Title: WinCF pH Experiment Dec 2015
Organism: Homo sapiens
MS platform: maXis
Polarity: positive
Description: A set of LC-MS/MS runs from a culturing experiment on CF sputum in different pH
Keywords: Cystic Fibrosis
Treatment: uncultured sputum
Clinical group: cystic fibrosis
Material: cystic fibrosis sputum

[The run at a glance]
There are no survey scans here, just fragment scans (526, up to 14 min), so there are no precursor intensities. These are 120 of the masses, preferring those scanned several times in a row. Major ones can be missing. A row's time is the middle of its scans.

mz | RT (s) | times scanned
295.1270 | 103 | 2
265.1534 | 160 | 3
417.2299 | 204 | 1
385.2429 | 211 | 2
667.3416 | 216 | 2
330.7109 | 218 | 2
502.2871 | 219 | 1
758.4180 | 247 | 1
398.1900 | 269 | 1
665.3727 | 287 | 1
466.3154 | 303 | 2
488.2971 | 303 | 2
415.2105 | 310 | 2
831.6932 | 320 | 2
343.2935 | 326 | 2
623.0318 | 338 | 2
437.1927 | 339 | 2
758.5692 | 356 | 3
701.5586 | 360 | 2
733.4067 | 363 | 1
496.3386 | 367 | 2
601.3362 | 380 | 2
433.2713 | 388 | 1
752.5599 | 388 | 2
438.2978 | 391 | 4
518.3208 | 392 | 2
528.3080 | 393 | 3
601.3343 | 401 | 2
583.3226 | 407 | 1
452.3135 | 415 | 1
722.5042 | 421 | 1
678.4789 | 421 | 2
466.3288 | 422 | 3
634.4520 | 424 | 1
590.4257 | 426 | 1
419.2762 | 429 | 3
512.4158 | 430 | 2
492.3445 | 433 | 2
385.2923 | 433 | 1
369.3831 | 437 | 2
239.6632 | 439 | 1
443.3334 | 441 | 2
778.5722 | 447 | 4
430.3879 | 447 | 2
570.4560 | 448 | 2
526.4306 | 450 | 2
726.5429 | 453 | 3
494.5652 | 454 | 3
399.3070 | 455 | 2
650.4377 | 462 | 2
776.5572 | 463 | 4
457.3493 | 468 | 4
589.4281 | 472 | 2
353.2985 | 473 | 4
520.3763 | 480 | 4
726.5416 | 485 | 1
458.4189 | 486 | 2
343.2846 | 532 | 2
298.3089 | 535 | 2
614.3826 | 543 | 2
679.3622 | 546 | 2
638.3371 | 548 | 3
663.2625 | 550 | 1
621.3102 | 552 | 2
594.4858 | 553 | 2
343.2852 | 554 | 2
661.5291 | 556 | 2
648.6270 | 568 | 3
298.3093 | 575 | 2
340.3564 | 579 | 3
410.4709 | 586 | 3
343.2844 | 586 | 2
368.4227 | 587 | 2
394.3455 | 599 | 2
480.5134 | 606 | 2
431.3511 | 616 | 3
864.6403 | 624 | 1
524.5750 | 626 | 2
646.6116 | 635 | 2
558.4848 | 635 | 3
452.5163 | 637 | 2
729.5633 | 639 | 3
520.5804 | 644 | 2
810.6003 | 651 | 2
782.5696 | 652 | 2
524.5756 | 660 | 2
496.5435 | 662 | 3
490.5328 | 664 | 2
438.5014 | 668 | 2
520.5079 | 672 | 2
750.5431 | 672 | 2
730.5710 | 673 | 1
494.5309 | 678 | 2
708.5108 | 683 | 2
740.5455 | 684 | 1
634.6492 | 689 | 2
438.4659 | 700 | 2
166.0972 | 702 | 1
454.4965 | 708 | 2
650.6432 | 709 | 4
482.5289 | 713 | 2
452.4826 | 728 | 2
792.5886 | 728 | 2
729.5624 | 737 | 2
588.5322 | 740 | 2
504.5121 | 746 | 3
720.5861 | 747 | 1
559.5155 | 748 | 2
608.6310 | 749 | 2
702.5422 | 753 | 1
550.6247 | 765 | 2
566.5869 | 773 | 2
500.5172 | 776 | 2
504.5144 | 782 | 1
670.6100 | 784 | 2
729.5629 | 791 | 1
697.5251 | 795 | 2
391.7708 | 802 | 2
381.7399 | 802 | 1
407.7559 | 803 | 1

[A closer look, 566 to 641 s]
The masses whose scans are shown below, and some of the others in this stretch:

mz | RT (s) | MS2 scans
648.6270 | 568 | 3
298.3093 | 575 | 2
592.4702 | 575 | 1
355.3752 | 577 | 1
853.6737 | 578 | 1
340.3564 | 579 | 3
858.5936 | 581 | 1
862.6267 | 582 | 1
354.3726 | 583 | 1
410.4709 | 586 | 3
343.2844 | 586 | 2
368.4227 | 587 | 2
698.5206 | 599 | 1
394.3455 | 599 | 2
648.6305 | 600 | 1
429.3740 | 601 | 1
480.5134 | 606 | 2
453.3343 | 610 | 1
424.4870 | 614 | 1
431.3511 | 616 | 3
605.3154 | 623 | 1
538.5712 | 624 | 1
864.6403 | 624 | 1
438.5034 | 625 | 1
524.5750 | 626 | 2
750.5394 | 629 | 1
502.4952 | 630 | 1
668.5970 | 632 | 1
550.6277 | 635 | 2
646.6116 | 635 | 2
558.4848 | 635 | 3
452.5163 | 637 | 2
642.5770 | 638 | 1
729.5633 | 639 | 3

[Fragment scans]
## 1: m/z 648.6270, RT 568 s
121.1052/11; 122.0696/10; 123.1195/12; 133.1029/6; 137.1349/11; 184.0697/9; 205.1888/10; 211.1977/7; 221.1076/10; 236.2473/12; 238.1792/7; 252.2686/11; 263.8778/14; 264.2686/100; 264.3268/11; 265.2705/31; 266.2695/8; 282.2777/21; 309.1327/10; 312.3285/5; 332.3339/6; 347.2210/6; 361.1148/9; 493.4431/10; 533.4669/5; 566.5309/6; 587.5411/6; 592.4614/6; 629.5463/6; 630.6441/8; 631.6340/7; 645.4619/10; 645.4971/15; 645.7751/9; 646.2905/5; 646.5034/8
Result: Lipid: Cer 18:1;O2/24:1 (C42H81NO3, [M+H]+).
Peak formulas, by exact mass: 238.1792 C14H24NO2+; 252.2686 C17H34N+; 264.2686 C18H34N+; 282.2777 C18H36NO+

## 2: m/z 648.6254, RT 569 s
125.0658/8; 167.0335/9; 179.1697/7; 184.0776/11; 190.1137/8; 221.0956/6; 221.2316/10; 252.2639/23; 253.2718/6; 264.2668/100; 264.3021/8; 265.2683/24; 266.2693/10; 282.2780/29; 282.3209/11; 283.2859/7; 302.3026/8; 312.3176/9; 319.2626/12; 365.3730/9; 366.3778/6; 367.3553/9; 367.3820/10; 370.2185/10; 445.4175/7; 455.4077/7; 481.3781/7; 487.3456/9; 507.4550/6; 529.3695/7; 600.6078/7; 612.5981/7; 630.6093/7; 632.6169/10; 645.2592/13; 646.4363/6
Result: [M+H]+ of Cer 18:1;O2/24:1, C42H81NO3 (rule-based lipid annotation).
Peak formulas, by exact mass: 264.2668 C18H34N+; 282.2780 C18H36NO+; 302.3026 C18H40NO2+; 319.2626 C21H35O2+; 367.3553 C24H47O2+; 600.6078 C41H78NO+ (loss of CH4O2)

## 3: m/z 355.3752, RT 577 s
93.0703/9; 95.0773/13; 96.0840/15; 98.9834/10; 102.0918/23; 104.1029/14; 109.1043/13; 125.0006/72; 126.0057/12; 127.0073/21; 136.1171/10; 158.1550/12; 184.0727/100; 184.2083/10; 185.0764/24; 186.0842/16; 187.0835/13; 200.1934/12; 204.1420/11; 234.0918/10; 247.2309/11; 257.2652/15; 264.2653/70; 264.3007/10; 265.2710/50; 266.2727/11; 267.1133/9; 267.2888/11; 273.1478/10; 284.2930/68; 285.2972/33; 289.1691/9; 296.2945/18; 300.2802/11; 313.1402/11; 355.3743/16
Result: Low-mass fragments fit 102.0918 C5H12NO+, 93.0703 C7H9+. Formula: undetermined. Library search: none.

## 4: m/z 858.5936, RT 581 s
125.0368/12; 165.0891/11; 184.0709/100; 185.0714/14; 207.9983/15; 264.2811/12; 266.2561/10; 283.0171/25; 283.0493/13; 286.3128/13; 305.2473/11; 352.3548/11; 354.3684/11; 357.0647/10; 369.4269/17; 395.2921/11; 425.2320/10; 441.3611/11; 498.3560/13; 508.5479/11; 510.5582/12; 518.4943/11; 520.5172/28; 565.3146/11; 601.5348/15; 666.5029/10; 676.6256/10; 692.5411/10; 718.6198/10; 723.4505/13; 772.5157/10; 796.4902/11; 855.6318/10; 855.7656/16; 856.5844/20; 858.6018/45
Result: Best ion formula, uncertain: C50H85NO8P+.

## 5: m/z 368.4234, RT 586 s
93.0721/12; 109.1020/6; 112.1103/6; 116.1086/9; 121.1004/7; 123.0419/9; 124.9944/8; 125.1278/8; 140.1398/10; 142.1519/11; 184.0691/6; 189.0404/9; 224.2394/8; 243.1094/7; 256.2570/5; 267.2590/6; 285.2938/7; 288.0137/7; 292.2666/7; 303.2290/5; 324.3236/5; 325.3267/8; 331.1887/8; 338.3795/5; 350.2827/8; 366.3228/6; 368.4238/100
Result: Best ion formula, uncertain: C25H54N+.

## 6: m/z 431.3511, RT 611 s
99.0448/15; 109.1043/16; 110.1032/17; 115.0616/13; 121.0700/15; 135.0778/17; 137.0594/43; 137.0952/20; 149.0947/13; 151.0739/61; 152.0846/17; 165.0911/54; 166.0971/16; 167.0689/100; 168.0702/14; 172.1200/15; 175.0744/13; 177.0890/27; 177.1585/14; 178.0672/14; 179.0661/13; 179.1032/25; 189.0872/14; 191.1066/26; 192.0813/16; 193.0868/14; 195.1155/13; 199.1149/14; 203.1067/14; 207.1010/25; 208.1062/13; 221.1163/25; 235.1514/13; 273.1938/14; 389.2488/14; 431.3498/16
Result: Tentative formulas, best first: C28H47O3+, score 0.59. If C28H47O3+: assigned product ions: 221.1163 C13H17O3+, 207.1010 C12H15O3+, 203.1067 C13H15O2+, 195.1155 C15H15+, 191.1066 C12H15O2+, 175.0744 C11H11O2+, 167.0689 C9H11O3+, 165.0911 C10H13O2+, 151.0739 C9H11O2+, 149.0947 C10H13O+, 137.0952 C9H13O+, 137.0594 C8H9O2+, 99.0448 C5H7O2+. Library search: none.

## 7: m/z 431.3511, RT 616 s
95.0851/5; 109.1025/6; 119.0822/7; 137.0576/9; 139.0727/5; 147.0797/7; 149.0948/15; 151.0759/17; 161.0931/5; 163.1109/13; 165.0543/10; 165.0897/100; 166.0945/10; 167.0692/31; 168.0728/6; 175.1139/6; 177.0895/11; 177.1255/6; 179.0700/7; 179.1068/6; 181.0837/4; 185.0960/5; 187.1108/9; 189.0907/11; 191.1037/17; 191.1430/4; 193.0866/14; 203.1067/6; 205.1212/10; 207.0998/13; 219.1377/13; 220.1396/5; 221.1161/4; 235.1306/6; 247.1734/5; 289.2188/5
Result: Tentative formulas, best first: C28H47O3+, score 0.57; C25H51O3S+, score 0.10. If C28H47O3+: peaks explained: 235.1306 C14H19O3+, 221.1161 C13H17O3+, 219.1377 C14H19O2+, 207.0998 C12H15O3+, 205.1212 C13H17O2+, 203.1067 C13H15O2+, 193.0866 C11H13O3+, 191.1430 C13H19O+, 189.0907 C12H13O2+, 187.1108 C13H15O+, 185.0960 C13H13O+, 179.1068 C11H15O2+, 179.0700 C10H11O3+, 177.1255 C12H17O+, 177.0895 C11H13O2+, 167.0692 C9H11O3+, 165.0897 C10H13O2+, 165.0543 C9H9O3+, 163.1109 C11H15O+, 151.0759 C9H11O2+, 149.0948 C10H13O+, 147.0797 C10H11O+, 95.0851 C7H11+. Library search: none.

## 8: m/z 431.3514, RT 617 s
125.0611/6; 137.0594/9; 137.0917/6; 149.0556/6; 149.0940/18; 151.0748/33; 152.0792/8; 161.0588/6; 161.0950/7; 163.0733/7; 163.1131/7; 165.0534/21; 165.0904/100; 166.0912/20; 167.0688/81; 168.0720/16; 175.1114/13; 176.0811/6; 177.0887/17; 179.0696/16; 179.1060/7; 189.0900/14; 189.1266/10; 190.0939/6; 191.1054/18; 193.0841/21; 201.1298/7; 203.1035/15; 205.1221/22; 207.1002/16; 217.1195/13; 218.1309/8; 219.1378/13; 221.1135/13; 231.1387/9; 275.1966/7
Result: Tentative formulas, best first: C28H47O3+, score 0.25. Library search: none.

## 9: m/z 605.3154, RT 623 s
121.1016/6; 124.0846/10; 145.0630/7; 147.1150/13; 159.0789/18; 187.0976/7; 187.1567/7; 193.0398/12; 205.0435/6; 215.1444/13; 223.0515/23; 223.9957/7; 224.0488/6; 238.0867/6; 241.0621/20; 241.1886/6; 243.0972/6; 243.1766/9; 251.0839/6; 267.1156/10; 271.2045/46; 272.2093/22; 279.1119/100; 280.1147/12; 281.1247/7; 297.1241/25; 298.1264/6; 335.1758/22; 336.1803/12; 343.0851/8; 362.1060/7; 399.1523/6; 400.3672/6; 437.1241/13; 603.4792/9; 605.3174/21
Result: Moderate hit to Bis (2,4-di-tert-butylphenyl) pentaerythritol diphosphite, c1(C(C)(C)C)ccc(OP2OCC3(CO2)COP(Oc2ccc(C(C)(C)C)cc2C(C)(C)C)OC3)c(C(C)(C)C)c1; C33H50O6P2 as [M+H]+. The formula is firmer than the structure.
Peak formulas, by exact mass: 159.0789 C11H11O+; 223.0515 C11H12O3P+; 271.2045 C19H27O+; 605.3174 C33H51O6P2+ precursor

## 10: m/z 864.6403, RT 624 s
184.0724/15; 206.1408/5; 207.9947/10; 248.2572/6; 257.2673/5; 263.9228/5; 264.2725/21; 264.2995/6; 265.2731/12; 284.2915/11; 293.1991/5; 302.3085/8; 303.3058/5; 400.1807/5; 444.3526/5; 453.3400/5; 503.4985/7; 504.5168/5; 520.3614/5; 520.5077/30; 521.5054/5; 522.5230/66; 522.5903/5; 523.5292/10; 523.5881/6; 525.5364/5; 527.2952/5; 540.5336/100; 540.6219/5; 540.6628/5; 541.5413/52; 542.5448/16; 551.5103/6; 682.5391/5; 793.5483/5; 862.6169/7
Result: C46H90NO13+; most likely C46H89NO13 as [M+H]+. No structure assigned. Estimated probability 0.92. Class: Sphingolipids.
Peak formulas, by exact mass: 400.1807 C15H30NO11+; 453.3400 C23H49O8+; 520.5077 C34H66NO2+; 522.5230 C34H68NO2+; 540.5336 C34H70NO3+; 682.5391 C36H76NO10+

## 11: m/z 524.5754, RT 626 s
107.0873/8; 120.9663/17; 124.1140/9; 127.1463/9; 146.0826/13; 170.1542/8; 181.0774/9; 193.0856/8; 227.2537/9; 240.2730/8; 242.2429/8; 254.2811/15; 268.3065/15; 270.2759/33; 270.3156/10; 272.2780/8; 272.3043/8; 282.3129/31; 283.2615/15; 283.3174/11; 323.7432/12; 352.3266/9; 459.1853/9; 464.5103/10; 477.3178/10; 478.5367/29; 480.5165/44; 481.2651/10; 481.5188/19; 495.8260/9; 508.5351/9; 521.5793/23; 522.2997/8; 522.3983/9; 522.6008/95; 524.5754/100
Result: Mass differences fit C2H6O to 478.5367. Low-mass fragments fit 170.1542 C10H20NO+. Formula: undetermined. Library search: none.

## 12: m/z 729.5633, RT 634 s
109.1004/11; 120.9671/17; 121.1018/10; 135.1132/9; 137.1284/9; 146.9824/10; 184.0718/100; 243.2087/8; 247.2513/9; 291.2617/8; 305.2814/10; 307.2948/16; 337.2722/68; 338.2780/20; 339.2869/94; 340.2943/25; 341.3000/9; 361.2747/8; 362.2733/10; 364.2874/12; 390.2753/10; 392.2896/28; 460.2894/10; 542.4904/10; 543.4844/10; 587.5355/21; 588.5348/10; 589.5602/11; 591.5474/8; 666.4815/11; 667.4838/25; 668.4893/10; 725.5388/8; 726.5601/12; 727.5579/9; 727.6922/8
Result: Low-mass fragments fit 121.1018 C9H13+, 109.1004 C8H13+. Formula: undetermined. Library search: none.

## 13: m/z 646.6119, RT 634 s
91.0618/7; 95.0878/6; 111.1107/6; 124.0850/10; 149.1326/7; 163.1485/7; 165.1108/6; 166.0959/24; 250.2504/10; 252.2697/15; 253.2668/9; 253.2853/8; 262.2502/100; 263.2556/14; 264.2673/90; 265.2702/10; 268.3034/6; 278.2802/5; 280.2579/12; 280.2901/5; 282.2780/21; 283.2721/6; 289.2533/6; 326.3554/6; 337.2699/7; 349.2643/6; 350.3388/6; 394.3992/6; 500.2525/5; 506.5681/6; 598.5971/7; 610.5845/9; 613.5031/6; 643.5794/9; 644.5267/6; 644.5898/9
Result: Lipid: Cer 42:3;O2 (C42H79NO3, [M+H]+).
Peak formulas, by exact mass: 149.1326 C11H17+; 163.1485 C12H19+; 250.2504 C17H32N+; 262.2502 C18H32N+; 264.2673 C18H34N+; 282.2780 C18H36NO+; 289.2533 C20H33O+; 350.3388 C23H44NO+

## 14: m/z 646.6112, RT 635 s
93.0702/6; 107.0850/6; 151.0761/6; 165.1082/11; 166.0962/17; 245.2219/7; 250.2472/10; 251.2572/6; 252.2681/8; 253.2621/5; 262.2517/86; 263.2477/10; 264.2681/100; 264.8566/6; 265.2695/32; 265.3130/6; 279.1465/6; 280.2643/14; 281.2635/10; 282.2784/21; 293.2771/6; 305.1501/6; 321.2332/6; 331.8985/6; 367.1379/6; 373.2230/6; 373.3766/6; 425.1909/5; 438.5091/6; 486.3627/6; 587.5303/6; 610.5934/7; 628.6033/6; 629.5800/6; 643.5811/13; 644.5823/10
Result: ceramide; Cer 42:3;O2; C42H79NO3; [M+H]+.
Peak formulas, by exact mass: 93.0702 C7H9+; 107.0850 C8H11+; 252.2681 C17H34N+; 262.2517 C18H32N+; 264.2681 C18H34N+; 280.2643 C18H34NO+; 282.2784 C18H36NO+; 610.5934 C42H76NO+ (loss of 2 H2O); 628.6033 C42H78NO2+ (loss of H2O); 629.5800 C42H77O3+ (loss of NH3)

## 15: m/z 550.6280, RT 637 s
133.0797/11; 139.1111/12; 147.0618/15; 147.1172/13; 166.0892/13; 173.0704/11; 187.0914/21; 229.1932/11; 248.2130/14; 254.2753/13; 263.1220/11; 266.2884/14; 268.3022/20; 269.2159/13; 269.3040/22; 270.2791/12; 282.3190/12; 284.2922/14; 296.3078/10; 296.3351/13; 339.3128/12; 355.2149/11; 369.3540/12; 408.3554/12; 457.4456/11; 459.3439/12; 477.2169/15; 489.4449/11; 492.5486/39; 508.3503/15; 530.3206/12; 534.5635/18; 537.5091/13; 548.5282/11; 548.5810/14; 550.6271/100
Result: Best ion formula, uncertain: C38H80N+. This scan alone may not settle the call. Some main peaks are unassigned, so the spectrum may be mixed.

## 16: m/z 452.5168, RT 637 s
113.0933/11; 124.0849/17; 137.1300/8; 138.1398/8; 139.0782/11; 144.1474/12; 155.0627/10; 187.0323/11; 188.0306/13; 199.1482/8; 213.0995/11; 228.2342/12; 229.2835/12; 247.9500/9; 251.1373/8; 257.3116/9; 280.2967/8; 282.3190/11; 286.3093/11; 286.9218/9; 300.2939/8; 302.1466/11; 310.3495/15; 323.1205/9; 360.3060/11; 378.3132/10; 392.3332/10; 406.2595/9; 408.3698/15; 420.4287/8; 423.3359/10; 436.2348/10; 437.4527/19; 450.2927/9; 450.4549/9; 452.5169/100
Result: Best ion formula, uncertain: C31H66N+. This scan alone may not settle the call. Some main peaks are unassigned, so the spectrum may be mixed.

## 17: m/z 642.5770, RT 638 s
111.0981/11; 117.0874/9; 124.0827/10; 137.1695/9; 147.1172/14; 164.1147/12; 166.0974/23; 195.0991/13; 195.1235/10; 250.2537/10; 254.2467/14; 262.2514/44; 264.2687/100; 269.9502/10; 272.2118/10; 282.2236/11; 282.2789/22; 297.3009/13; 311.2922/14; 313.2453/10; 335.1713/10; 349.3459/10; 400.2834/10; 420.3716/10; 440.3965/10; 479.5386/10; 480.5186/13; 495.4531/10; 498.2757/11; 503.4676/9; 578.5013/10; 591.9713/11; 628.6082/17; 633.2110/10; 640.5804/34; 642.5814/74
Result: Tentatively the lipid Cer 42:5;O2 (C42H75NO3, [M+H]+). Estimated probability 0.57.
Peak formulas, by exact mass: 147.1172 C11H15+; 166.0974 C10H14O2+•; 250.2537 C17H32N+; 254.2467 C16H32NO+; 262.2514 C18H32N+; 264.2687 C18H34N+; 272.2118 C19H28O+•; 282.2789 C18H36NO+; 311.2922 C20H39O2+; 349.3459 C24H45O+; 495.4531 C35H59O+; 578.5013 C40H66O2+•; 642.5814 C42H76NO3+ precursor

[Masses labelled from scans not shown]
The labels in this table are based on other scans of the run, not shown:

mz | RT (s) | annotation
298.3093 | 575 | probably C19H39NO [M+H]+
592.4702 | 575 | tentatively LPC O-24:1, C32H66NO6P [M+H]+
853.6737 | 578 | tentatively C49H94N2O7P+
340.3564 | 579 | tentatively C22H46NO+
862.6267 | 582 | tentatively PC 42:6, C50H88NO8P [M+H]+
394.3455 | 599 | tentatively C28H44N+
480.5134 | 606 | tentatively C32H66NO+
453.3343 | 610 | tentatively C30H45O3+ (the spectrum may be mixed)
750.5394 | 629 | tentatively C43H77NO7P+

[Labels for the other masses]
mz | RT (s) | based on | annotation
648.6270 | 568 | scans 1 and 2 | Cer 18:1;O2/24:1, C42H81NO3 [M+H]+
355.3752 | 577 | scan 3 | unknown
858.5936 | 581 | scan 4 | tentatively C50H85NO8P+
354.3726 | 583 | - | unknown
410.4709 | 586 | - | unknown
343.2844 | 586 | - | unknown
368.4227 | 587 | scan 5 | tentatively C25H54N+
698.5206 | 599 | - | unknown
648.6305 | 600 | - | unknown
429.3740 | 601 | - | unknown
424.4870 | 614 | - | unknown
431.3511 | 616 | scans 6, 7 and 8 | unknown
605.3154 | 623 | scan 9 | tentatively Bis (2,4-di-tert-butylphenyl) pentaerythritol diphosphite or an isomer, C33H50O6P2 [M+H]+, usually a lab contaminant
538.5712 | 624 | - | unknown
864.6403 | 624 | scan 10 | probably C46H89NO13 [M+H]+
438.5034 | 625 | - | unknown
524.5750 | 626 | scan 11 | unknown
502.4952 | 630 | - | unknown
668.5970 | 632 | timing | probably [M+Na]+ of the molecule that gives 646.6116 (Cer 42:3;O2)
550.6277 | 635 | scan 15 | tentatively C38H80N+ (the spectrum may be mixed)
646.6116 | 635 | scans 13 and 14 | Cer 42:3;O2, C42H79NO3 [M+H]+
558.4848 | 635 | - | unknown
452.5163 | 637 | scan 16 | tentatively C31H66N+ (the spectrum may be mixed)
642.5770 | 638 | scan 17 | tentatively Cer 42:5;O2, C42H75NO3 [M+H]+
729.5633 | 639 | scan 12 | unknown

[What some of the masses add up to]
- At 635 s, 2 masses probably come from one molecule, Cer 42:3;O2 (C42H79NO3): 646.6116 [M+H]+ and 668.5970 [M+Na]+.